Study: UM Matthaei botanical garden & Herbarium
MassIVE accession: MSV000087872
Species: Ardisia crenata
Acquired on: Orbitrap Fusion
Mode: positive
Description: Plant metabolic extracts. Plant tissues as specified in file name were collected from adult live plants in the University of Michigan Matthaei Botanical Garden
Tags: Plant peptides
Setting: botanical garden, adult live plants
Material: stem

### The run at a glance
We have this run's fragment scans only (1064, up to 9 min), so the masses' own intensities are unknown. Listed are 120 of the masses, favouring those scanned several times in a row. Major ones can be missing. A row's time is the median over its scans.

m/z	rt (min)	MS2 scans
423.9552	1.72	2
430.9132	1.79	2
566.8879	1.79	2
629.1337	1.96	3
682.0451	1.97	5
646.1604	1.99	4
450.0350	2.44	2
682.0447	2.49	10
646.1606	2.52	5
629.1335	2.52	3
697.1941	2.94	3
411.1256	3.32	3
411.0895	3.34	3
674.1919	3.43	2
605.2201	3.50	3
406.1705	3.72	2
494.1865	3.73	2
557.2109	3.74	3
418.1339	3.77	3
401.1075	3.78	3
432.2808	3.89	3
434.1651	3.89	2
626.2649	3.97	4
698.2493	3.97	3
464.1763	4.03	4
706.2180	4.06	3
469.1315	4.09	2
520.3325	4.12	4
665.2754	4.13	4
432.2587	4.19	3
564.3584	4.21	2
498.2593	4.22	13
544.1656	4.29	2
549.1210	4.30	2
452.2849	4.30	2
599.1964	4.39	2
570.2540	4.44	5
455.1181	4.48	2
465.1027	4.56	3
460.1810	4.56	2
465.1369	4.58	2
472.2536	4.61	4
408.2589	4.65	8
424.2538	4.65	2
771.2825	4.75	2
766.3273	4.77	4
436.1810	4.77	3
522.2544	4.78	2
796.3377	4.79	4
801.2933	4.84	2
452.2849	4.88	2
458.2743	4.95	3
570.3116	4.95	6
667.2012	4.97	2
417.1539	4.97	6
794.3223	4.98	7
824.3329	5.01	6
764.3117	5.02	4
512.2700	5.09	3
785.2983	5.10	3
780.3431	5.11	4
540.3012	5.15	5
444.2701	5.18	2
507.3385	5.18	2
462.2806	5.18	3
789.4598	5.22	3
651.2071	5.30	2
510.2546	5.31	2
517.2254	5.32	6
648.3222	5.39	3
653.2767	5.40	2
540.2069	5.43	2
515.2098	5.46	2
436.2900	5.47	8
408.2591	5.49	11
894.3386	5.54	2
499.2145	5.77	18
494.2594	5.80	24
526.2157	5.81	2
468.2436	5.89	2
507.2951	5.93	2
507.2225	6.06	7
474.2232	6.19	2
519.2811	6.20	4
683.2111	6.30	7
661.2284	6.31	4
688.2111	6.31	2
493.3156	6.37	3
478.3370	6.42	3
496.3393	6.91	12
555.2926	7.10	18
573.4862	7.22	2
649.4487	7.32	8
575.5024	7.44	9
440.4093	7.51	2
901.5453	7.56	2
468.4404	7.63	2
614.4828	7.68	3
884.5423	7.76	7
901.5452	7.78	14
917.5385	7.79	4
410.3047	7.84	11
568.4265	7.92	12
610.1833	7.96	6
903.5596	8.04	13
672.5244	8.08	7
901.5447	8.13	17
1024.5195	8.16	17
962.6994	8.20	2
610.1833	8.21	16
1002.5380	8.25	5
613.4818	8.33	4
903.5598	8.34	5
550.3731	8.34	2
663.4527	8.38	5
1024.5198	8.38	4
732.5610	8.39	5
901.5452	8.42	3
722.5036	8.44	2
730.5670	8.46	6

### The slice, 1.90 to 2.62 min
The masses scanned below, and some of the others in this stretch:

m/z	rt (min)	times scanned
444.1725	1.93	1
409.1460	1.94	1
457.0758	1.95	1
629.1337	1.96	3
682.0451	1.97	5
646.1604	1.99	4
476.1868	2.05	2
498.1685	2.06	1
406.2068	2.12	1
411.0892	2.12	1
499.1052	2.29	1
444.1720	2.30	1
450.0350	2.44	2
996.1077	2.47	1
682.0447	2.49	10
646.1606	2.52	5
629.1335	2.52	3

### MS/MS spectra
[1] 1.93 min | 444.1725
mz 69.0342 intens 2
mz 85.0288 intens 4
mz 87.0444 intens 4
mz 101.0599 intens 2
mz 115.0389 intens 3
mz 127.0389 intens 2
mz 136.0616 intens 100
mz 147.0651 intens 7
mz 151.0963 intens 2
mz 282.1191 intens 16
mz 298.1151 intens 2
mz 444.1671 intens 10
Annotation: C17H26N5O9+; most likely C17H25N5O9 as [M+H]+. No structure assigned. Confidence 0.95. Likely class: Purine nucleosides.
Candidates for C17H25N5O9 [M+H]+, with the chance of each:
- COC1C(OC2OC(CO)C(O)C(O)C2O)C(CO)OC1n1cnc2c(N)ncnc21 (in silico), p=0.05
- COC1C(CO)OC(n2cnc3c(N)ncnc32)C1OC1OC(CO)C(O)C(O)C1O (in silico), p=0.05
- other, p=0.90
Peak formulas, by exact mass:
- 87.0444: C4H7O2+
- 136.0616: C5H6N5+
- 147.0651: C6H11O4+
- 282.1191: C11H16N5O4+

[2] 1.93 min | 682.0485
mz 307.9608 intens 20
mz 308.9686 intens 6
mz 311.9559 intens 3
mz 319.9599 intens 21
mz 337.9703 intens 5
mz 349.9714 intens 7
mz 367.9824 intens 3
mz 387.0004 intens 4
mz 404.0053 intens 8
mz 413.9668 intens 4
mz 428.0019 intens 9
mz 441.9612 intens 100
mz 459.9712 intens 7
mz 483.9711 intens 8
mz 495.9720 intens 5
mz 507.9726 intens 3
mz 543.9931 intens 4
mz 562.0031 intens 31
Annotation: Reads as inorganic or metal-containing ion. Confidence 0.80.

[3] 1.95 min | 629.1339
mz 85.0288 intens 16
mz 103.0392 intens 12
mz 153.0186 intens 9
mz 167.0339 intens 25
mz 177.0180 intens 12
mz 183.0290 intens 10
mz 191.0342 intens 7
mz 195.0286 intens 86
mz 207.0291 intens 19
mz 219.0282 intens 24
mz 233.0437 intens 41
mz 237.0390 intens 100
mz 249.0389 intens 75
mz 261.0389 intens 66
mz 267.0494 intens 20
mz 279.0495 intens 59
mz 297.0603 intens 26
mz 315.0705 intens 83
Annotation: Ion formula C26H29O18+; adduct and structure open. Confidence 0.99.
Peak formulas, by exact mass:
- 85.0288: C4H5O2+
- 103.0392: C4H7O3+
- 153.0186: C7H5O4+
- 167.0339: C8H7O4+
- 177.0180: C9H5O4+
- 183.0290: C8H7O5+
- 191.0342: C10H7O4+
- 195.0286: C9H7O5+
- 207.0291: C10H7O5+
- 219.0282: C11H7O5+
- 233.0437: C12H9O5+
- 237.0390: C11H9O6+
- 249.0389: C12H9O6+
- 261.0389: C13H9O6+
- 267.0494: C12H11O7+
- 279.0495: C13H11O7+
- 297.0603: C13H13O8+
- 315.0705: C13H15O9+

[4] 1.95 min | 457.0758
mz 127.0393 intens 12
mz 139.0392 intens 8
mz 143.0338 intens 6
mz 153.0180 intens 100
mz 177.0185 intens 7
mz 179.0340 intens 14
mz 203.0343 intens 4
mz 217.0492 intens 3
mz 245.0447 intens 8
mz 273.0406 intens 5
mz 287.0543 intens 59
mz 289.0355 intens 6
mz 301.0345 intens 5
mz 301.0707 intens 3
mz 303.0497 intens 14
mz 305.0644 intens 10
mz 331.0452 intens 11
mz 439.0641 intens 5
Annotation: C22H17O11+; most likely C22H16O11 as [M+H]+. No structure assigned. Confidence 0.90.
Peak formulas, by exact mass:
- 127.0393: C6H7O3+
- 139.0392: C7H7O3+
- 143.0338: C6H7O4+
- 153.0180: C7H5O4+
- 177.0185: C9H5O4+
- 179.0340: C9H7O4+
- 245.0447: C13H9O5+
- 287.0543: C15H11O6+
- 301.0345: C15H9O7+
- 303.0497: C15H11O7+
- 331.0452: C16H11O8+

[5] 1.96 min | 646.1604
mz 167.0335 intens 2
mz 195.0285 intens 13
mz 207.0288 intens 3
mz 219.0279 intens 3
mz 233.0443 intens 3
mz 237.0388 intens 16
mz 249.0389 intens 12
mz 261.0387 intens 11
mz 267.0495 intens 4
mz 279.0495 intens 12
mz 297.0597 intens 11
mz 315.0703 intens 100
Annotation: Ion formula C26H32NO18+; adduct and structure open. Confidence 0.98.
Peak formulas, by exact mass:
- 195.0285: C9H7O5+
- 237.0388: C11H9O6+
- 249.0389: C12H9O6+
- 261.0387: C13H9O6+
- 279.0495: C13H11O7+
- 297.0597: C13H13O8+
- 315.0703: C13H15O9+

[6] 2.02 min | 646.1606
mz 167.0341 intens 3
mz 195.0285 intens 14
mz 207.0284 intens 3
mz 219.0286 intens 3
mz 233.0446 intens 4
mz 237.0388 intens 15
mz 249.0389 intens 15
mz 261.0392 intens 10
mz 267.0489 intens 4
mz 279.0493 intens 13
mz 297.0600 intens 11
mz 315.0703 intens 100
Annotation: Ion formula C26H32NO18+; adduct and structure open. Confidence 0.98.
Peak formulas, by exact mass:
- 195.0285: C9H7O5+
- 233.0446: C12H9O5+
- 237.0388: C11H9O6+
- 249.0389: C12H9O6+
- 261.0392: C13H9O6+
- 279.0493: C13H11O7+
- 297.0600: C13H13O8+
- 315.0703: C13H15O9+

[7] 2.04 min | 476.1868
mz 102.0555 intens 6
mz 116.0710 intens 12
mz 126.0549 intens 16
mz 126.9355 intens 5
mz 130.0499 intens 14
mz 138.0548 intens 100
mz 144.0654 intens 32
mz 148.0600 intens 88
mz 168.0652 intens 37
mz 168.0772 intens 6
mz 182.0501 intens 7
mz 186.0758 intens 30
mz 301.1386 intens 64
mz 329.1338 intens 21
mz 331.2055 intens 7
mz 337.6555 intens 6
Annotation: Tentative: (anNAM)-Ae (C19H29N3O11, [M+H]+), CC(=O)NC1C2OCC(O2)C(O)C1OC(C)C(=O)NC(C)C(=O)NC(CCC(=O)O)C(=O)O, or a close isomer. Belongs to Organic acids and derivatives > Carboxylic acids and derivatives.
Peak formulas, by exact mass:
- 102.0555: C4H8NO2+
- 116.0710: C5H10NO2+
- 126.0549: C6H8NO2+
- 130.0499: C5H8NO3+
- 138.0548: C7H8NO2+
- 144.0654: C6H10NO3+
- 148.0600: C5H10NO4+
- 168.0652: C8H10NO3+
- 186.0758: C8H12NO4+
- 301.1386: C13H21N2O6+
- 329.1338: C14H21N2O7+

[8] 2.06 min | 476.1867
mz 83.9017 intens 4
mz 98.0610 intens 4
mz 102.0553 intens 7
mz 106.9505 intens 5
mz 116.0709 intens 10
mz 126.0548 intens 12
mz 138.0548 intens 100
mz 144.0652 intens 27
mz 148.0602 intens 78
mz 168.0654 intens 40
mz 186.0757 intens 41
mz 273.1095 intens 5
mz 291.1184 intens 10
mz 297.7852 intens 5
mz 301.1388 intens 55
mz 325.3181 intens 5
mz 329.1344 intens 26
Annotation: C19H29N3O11, [M+H]+: (anNAM)-Ae or an isomer (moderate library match). CC(=O)NC1C2OCC(O2)C(O)C1OC(C)C(=O)NC(C)C(=O)NC(CCC(=O)O)C(=O)O. Class: Carboxylic acids and derivatives.
Peak formulas, by exact mass:
- 98.0610: C5H8NO+
- 102.0553: C4H8NO2+
- 116.0709: C5H10NO2+
- 126.0548: C6H8NO2+
- 138.0548: C7H8NO2+
- 144.0652: C6H10NO3+
- 148.0602: C5H10NO4+
- 168.0654: C8H10NO3+
- 186.0757: C8H12NO4+
- 301.1388: C13H21N2O6+
- 329.1344: C14H21N2O7+

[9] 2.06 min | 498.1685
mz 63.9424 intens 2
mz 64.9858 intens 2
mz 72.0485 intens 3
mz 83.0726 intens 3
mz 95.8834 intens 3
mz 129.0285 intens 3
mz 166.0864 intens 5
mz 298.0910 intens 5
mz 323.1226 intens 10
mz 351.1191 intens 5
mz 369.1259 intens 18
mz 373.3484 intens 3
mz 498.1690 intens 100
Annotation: Elutes with scan 7, and the two masses fit one molecule, C19H29N3O11, as [M+H]+ there and [M+Na]+ here. So this ion is probably C19H29N3NaO11+.

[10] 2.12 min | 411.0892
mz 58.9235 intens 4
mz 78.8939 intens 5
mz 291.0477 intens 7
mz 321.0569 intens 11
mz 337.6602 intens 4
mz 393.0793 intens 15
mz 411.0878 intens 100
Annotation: C16H20NaO11+; most likely C16H20O11 as [M+Na]+. No structure assigned.

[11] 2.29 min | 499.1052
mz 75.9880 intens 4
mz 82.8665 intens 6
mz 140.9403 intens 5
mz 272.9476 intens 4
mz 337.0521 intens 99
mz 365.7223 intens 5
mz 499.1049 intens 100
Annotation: Best ion formula, uncertain: C19H24NaO14+. Confidence 0.55.
Peak formulas, by exact mass:
- 337.0521: C13H14NaO9+
- 499.1049: precursor

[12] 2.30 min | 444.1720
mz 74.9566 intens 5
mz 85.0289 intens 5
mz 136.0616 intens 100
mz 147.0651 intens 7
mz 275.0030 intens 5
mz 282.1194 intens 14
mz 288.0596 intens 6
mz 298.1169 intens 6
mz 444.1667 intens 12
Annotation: C17H26N5O9+; most likely C17H25N5O9 as [M+H]+. No structure assigned. Confidence 0.94. Likely class: Purine nucleosides.
Candidates for C17H25N5O9 [M+H]+, with the chance of each:
- COC1C(OC2OC(CO)C(O)C(O)C2O)C(CO)OC1n1cnc2c(N)ncnc21 (in silico), p=0.05
- COC1C(CO)OC(n2cnc3c(N)ncnc32)C1OC1OC(CO)C(O)C(O)C1O (in silico), p=0.05
- other, p=0.90
Peak formulas, by exact mass:
- 85.0289: C4H5O2+
- 136.0616: C5H6N5+
- 147.0651: C6H11O4+
- 282.1194: C11H16N5O4+

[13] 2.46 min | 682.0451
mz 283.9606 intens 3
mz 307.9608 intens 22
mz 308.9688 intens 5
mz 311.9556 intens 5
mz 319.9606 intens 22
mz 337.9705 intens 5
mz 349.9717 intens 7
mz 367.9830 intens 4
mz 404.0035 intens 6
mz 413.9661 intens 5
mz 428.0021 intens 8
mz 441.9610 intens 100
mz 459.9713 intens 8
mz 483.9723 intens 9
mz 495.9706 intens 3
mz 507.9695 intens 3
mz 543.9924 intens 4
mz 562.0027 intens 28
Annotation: Reads as inorganic or metal-containing ion. Confidence 0.80.

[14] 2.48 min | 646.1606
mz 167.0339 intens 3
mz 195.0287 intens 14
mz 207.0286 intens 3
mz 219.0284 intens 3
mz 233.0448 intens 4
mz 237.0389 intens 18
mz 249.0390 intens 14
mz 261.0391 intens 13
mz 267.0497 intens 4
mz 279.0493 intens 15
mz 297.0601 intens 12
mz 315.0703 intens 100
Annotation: Ion formula C26H32NO18+; adduct and structure open. Confidence 0.98.
Peak formulas, by exact mass:
- 195.0287: C9H7O5+
- 237.0389: C11H9O6+
- 249.0390: C12H9O6+
- 261.0391: C13H9O6+
- 267.0497: C12H11O7+
- 279.0493: C13H11O7+
- 297.0601: C13H13O8+
- 315.0703: C13H15O9+

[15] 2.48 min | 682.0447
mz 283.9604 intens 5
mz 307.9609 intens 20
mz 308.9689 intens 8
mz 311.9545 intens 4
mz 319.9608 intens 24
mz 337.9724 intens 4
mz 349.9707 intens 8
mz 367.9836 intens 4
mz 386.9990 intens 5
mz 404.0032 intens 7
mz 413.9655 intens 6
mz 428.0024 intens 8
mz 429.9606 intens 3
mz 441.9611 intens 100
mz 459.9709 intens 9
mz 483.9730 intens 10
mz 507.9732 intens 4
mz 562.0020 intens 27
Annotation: Reads as inorganic or metal-containing ion. Confidence 0.80.

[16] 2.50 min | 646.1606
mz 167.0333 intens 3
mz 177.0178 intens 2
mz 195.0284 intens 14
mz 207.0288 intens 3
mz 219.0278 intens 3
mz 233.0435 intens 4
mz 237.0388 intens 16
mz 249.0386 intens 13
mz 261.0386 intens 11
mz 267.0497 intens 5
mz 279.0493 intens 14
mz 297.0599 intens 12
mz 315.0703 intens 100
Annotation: Ion formula C26H32NO18+; adduct and structure open. Confidence 0.98.
Peak formulas, by exact mass:
- 195.0284: C9H7O5+
- 233.0435: C12H9O5+
- 237.0388: C11H9O6+
- 249.0386: C12H9O6+
- 261.0386: C13H9O6+
- 267.0497: C12H11O7+
- 279.0493: C13H11O7+
- 297.0599: C13H13O8+
- 315.0703: C13H15O9+

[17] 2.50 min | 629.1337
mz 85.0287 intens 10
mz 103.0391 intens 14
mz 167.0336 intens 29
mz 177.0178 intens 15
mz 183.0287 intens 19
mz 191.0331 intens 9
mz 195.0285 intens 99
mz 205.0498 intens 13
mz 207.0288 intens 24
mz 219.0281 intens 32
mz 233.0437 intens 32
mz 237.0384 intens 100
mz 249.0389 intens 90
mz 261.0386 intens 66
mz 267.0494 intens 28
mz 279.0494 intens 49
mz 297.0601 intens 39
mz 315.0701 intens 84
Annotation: Ion formula C26H29O18+; adduct and structure open. Confidence 0.99.
Peak formulas, by exact mass:
- 85.0287: C4H5O2+
- 103.0391: C4H7O3+
- 167.0336: C8H7O4+
- 177.0178: C9H5O4+
- 183.0287: C8H7O5+
- 191.0331: C10H7O4+
- 195.0285: C9H7O5+
- 205.0498: C11H9O4+
- 207.0288: C10H7O5+
- 219.0281: C11H7O5+
- 233.0437: C12H9O5+
- 237.0384: C11H9O6+
- 249.0389: C12H9O6+
- 261.0386: C13H9O6+
- 267.0494: C12H11O7+
- 279.0494: C13H11O7+
- 297.0601: C13H13O8+

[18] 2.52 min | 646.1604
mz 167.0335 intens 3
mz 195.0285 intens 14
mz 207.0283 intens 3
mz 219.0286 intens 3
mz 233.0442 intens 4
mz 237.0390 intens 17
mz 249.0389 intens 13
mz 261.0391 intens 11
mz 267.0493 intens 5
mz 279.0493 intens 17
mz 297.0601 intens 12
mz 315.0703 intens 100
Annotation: Ion formula C26H32NO18+; adduct and structure open. Confidence 0.98.
Peak formulas, by exact mass:
- 195.0285: C9H7O5+
- 237.0390: C11H9O6+
- 249.0389: C12H9O6+
- 261.0391: C13H9O6+
- 267.0493: C12H11O7+
- 279.0493: C13H11O7+
- 297.0601: C13H13O8+
- 315.0703: C13H15O9+

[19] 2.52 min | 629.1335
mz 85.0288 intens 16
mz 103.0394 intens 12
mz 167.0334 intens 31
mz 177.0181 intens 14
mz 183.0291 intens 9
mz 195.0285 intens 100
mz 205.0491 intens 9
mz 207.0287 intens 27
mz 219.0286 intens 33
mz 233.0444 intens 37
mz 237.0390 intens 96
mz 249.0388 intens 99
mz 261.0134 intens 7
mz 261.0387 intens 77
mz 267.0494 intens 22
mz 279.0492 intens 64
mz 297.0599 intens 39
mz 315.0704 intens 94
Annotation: Ion formula C26H29O18+; adduct and structure open. Confidence 0.99.
Peak formulas, by exact mass:
- 85.0288: C4H5O2+
- 103.0394: C4H7O3+
- 167.0334: C8H7O4+
- 177.0181: C9H5O4+
- 183.0291: C8H7O5+
- 195.0285: C9H7O5+
- 205.0491: C11H9O4+
- 207.0287: C10H7O5+
- 219.0286: C11H7O5+
- 233.0444: C12H9O5+
- 237.0390: C11H9O6+
- 249.0388: C12H9O6+
- 261.0387: C13H9O6+
- 267.0494: C12H11O7+
- 279.0492: C13H11O7+
- 297.0599: C13H13O8+
- 315.0704: C13H15O9+

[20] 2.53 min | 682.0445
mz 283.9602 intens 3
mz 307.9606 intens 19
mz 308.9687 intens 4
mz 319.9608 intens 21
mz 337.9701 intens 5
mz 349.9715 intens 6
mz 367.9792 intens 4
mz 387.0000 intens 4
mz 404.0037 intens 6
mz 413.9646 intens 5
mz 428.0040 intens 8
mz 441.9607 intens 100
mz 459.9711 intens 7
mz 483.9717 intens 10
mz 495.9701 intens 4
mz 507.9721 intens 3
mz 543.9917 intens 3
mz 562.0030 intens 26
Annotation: Reads as inorganic or metal-containing ion. Confidence 0.80.

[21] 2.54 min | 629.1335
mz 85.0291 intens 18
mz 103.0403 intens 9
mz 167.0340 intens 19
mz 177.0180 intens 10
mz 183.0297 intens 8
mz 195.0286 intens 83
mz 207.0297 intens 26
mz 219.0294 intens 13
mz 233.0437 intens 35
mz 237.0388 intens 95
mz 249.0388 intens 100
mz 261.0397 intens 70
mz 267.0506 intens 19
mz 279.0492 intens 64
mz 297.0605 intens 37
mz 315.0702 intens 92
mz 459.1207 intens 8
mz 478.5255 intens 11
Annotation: Ion formula C26H29O18+; adduct and structure open. Confidence 0.99.
Peak formulas, by exact mass:
- 85.0291: C4H5O2+
- 167.0340: C8H7O4+
- 177.0180: C9H5O4+
- 183.0297: C8H7O5+
- 195.0286: C9H7O5+
- 207.0297: C10H7O5+
- 219.0294: C11H7O5+
- 233.0437: C12H9O5+
- 237.0388: C11H9O6+
- 249.0388: C12H9O6+
- 261.0397: C13H9O6+
- 267.0506: C12H11O7+
- 279.0492: C13H11O7+
- 297.0605: C13H13O8+
- 315.0702: C13H15O9+

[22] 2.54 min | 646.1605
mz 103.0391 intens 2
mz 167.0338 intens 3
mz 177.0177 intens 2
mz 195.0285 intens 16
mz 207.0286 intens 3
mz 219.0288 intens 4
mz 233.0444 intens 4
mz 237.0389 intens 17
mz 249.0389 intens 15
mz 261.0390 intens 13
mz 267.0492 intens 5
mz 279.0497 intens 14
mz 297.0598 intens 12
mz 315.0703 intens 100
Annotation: Ion formula C26H32NO18+; adduct and structure open. Confidence 0.98.
Peak formulas, by exact mass:
- 195.0285: C9H7O5+
- 219.0288: C11H7O5+
- 233.0444: C12H9O5+
- 237.0389: C11H9O6+
- 249.0389: C12H9O6+
- 261.0390: C13H9O6+
- 267.0492: C12H11O7+
- 279.0497: C13H11O7+
- 297.0598: C13H13O8+
- 315.0703: C13H15O9+

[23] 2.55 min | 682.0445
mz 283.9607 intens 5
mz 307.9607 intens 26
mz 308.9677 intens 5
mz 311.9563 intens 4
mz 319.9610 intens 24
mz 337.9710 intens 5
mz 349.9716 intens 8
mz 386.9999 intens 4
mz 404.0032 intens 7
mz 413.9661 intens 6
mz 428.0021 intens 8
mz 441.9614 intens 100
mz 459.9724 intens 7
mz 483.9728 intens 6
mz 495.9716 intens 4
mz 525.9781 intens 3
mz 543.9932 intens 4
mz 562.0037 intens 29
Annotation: Reads as inorganic or metal-containing ion. Confidence 0.80.

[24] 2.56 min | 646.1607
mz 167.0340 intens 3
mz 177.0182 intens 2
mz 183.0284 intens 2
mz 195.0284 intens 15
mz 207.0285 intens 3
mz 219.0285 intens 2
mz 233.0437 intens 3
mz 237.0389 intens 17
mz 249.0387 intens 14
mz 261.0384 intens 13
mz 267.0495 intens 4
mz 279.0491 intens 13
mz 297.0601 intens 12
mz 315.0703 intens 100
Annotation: Ion formula C26H32NO18+; adduct and structure open. Confidence 0.98.
Peak formulas, by exact mass:
- 195.0284: C9H7O5+
- 237.0389: C11H9O6+
- 249.0387: C12H9O6+
- 267.0495: C12H11O7+
- 279.0491: C13H11O7+
- 297.0601: C13H13O8+
- 315.0703: C13H15O9+

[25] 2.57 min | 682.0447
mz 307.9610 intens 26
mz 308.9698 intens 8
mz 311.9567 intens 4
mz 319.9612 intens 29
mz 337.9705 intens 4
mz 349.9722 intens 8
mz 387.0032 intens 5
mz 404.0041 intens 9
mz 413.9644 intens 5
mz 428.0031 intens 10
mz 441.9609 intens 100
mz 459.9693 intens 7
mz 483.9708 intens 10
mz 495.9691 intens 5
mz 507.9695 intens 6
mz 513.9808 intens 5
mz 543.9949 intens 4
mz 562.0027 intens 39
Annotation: Reads as inorganic or metal-containing ion. Confidence 0.80.

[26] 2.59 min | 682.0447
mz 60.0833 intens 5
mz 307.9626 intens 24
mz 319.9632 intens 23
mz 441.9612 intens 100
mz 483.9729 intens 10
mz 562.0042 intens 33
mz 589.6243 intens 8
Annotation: Reads as inorganic or metal-containing ion. Confidence 0.80.

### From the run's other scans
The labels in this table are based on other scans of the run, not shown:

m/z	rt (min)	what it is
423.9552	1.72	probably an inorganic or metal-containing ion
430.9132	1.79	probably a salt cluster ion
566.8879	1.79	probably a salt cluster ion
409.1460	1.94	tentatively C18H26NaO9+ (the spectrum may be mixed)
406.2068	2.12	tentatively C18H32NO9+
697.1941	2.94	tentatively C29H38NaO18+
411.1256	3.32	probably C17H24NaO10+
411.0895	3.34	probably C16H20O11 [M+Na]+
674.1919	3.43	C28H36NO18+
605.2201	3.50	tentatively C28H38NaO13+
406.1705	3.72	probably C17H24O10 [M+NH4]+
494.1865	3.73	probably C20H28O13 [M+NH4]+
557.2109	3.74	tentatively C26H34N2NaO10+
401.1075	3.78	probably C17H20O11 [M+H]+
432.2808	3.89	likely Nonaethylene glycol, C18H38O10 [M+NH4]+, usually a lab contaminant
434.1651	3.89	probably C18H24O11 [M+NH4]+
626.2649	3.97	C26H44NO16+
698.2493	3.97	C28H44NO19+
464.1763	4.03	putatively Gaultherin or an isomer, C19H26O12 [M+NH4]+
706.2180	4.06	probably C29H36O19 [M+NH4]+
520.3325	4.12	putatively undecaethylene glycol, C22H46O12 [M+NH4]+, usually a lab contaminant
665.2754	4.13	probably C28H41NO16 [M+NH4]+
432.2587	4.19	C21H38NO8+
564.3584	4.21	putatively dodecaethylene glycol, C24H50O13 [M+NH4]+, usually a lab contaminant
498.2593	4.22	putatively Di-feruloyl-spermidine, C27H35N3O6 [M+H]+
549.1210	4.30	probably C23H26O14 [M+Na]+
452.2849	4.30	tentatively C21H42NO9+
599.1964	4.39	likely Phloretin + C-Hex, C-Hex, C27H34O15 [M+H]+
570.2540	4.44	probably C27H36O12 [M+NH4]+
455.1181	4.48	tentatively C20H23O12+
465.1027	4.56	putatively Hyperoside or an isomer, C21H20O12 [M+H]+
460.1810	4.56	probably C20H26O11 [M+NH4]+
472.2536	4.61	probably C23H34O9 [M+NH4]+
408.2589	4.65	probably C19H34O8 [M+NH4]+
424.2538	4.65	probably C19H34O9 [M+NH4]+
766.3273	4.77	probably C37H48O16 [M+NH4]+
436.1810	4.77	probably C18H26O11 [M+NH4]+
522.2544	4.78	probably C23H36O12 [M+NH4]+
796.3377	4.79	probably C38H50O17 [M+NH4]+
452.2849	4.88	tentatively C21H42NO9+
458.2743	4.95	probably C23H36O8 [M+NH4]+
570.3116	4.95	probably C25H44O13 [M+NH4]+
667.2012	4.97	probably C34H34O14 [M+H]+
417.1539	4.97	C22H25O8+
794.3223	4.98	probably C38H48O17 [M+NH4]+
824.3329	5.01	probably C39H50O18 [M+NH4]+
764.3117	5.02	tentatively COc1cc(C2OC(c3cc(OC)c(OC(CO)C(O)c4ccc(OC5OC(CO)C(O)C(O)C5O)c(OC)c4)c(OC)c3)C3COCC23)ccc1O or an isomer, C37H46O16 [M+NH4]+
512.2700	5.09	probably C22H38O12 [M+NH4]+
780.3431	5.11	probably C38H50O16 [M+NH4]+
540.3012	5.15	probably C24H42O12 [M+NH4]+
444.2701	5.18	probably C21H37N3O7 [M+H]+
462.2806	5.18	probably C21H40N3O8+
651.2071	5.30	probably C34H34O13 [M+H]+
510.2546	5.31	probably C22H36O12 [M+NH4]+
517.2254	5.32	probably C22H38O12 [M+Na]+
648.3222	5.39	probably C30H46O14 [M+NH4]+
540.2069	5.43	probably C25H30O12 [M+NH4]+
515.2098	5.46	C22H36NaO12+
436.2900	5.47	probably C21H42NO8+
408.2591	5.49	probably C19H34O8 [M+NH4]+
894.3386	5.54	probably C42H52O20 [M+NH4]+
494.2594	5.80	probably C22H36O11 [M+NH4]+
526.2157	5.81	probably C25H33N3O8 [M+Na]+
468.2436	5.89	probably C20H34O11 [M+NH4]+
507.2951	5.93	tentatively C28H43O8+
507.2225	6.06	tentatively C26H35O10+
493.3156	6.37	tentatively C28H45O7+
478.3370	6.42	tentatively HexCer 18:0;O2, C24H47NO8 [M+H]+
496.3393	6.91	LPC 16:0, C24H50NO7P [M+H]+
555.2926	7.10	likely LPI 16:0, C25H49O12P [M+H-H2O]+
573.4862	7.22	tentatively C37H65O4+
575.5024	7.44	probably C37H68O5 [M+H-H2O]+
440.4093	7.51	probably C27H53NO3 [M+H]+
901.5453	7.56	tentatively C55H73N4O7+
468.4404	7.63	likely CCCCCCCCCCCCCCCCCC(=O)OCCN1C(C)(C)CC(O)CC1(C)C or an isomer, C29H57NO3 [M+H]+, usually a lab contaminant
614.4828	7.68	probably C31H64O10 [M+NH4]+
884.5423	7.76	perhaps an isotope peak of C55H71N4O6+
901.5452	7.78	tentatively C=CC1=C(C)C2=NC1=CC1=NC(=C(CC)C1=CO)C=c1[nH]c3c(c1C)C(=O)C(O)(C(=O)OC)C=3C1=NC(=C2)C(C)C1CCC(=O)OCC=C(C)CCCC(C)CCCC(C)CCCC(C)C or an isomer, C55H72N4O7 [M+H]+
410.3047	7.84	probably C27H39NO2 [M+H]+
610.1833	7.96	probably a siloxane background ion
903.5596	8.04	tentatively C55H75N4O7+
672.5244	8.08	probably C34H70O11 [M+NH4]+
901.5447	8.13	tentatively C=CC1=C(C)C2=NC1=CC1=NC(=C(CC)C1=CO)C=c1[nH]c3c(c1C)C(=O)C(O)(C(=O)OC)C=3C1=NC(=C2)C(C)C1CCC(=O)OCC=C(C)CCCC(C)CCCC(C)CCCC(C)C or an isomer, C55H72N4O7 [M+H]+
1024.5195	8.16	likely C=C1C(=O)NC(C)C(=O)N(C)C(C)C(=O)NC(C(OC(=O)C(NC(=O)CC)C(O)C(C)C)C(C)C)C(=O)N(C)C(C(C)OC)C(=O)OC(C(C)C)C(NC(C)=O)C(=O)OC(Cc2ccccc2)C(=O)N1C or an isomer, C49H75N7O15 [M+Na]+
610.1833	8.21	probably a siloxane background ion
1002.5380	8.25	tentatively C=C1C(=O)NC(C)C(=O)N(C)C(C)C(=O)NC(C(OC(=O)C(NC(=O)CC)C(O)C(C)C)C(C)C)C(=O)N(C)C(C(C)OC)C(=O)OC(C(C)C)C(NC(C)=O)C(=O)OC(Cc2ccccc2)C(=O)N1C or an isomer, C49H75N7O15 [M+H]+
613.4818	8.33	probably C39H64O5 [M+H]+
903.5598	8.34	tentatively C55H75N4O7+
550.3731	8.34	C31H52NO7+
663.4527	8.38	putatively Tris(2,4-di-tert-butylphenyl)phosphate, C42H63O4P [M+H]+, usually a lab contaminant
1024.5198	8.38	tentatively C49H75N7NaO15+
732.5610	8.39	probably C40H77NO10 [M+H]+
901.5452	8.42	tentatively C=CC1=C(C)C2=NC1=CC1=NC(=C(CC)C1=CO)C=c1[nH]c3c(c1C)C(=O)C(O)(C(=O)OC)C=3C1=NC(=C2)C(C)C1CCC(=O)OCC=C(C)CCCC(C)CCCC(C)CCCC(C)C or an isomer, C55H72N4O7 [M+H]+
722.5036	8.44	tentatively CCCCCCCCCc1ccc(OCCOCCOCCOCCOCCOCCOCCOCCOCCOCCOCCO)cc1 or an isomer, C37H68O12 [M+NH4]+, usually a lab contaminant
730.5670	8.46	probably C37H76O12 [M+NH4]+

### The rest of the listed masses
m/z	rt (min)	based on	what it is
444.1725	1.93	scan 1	probably C17H25N5O9 [M+H]+
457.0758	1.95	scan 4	probably C22H16O11 [M+H]+
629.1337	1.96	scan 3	C26H29O18+
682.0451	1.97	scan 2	probably an inorganic or metal-containing ion
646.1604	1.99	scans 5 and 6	C26H32NO18+
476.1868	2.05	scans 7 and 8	tentatively (anNAM)-Ae or an isomer, C19H29N3O11 [M+H]+
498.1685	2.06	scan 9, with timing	probably [M+Na]+ of the molecule that gives 476.1868 (tentatively (anNAM)-Ae or an isomer)
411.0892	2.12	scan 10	probably C16H20O11 [M+Na]+
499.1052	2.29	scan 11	tentatively C19H24NaO14+
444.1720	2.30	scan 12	probably C17H25N5O9 [M+H]+
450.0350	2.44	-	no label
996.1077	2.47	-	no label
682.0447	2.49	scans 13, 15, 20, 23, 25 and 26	probably an inorganic or metal-containing ion
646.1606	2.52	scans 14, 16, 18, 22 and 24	C26H32NO18+
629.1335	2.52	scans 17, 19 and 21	C26H29O18+
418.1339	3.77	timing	probably [M+NH4]+ of the molecule that gives 401.1075 (C17H20O11)
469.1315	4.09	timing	probably [M+Na]+ of the molecule that gives 464.1763 (putatively Gaultherin or an isomer)
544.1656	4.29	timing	probably [M+NH4]+ of the molecule that gives 549.1210 (C23H26O14)
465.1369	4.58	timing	probably [M+Na]+ of the molecule that gives 460.1810 (C20H26O11)
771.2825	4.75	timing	probably [M+Na]+ of the molecule that gives 766.3273 (C37H48O16)
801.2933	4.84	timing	probably [M+Na]+ of the molecule that gives 796.3377 (C38H50O17)
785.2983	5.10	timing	probably [M+Na]+ of the molecule that gives 780.3431 (C38H50O16)
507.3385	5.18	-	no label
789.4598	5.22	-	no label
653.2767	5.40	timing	probably [M+Na]+ of the molecule that gives 648.3222 (C30H46O14)
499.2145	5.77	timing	probably [M+Na]+ of the molecule that gives 494.2594 (C22H36O11)
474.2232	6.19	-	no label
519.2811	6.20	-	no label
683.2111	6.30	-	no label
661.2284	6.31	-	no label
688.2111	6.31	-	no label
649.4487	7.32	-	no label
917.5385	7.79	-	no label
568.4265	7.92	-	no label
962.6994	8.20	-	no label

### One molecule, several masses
- At 2.05 min, 2 masses probably come from one molecule, tentatively (anNAM)-Ae or an isomer (C19H29N3O11): 476.1868 [M+H]+ and 498.1685 [M+Na]+.
- At 3.78 min, 2 masses probably come from one molecule, C17H20O11: 401.1075 [M+H]+ and 418.1339 [M+NH4]+.
- At 4.03 min, 2 masses probably come from one molecule, putatively Gaultherin or an isomer (C19H26O12): 464.1763 [M+NH4]+ and 469.1315 [M+Na]+.
- At 4.30 min, 2 masses probably come from one molecule, C23H26O14: 549.1210 [M+Na]+ and 544.1656 [M+NH4]+.
- At 4.56 min, 2 masses probably come from one molecule, C20H26O11: 460.1810 [M+NH4]+ and 465.1369 [M+Na]+.
- At 4.77 min, 2 masses probably come from one molecule, C37H48O16: 766.3273 [M+NH4]+ and 771.2825 [M+Na]+.
- At 4.79 min, 2 masses probably come from one molecule, C38H50O17: 796.3377 [M+NH4]+ and 801.2933 [M+Na]+.
- At 5.11 min, 2 masses probably come from one molecule, C38H50O16: 780.3431 [M+NH4]+ and 785.2983 [M+Na]+.
- At 5.39 min, 2 masses probably come from one molecule, C30H46O14: 648.3222 [M+NH4]+ and 653.2767 [M+Na]+.
- At 5.80 min, 2 masses probably come from one molecule, C22H36O11: 494.2594 [M+NH4]+ and 499.2145 [M+Na]+.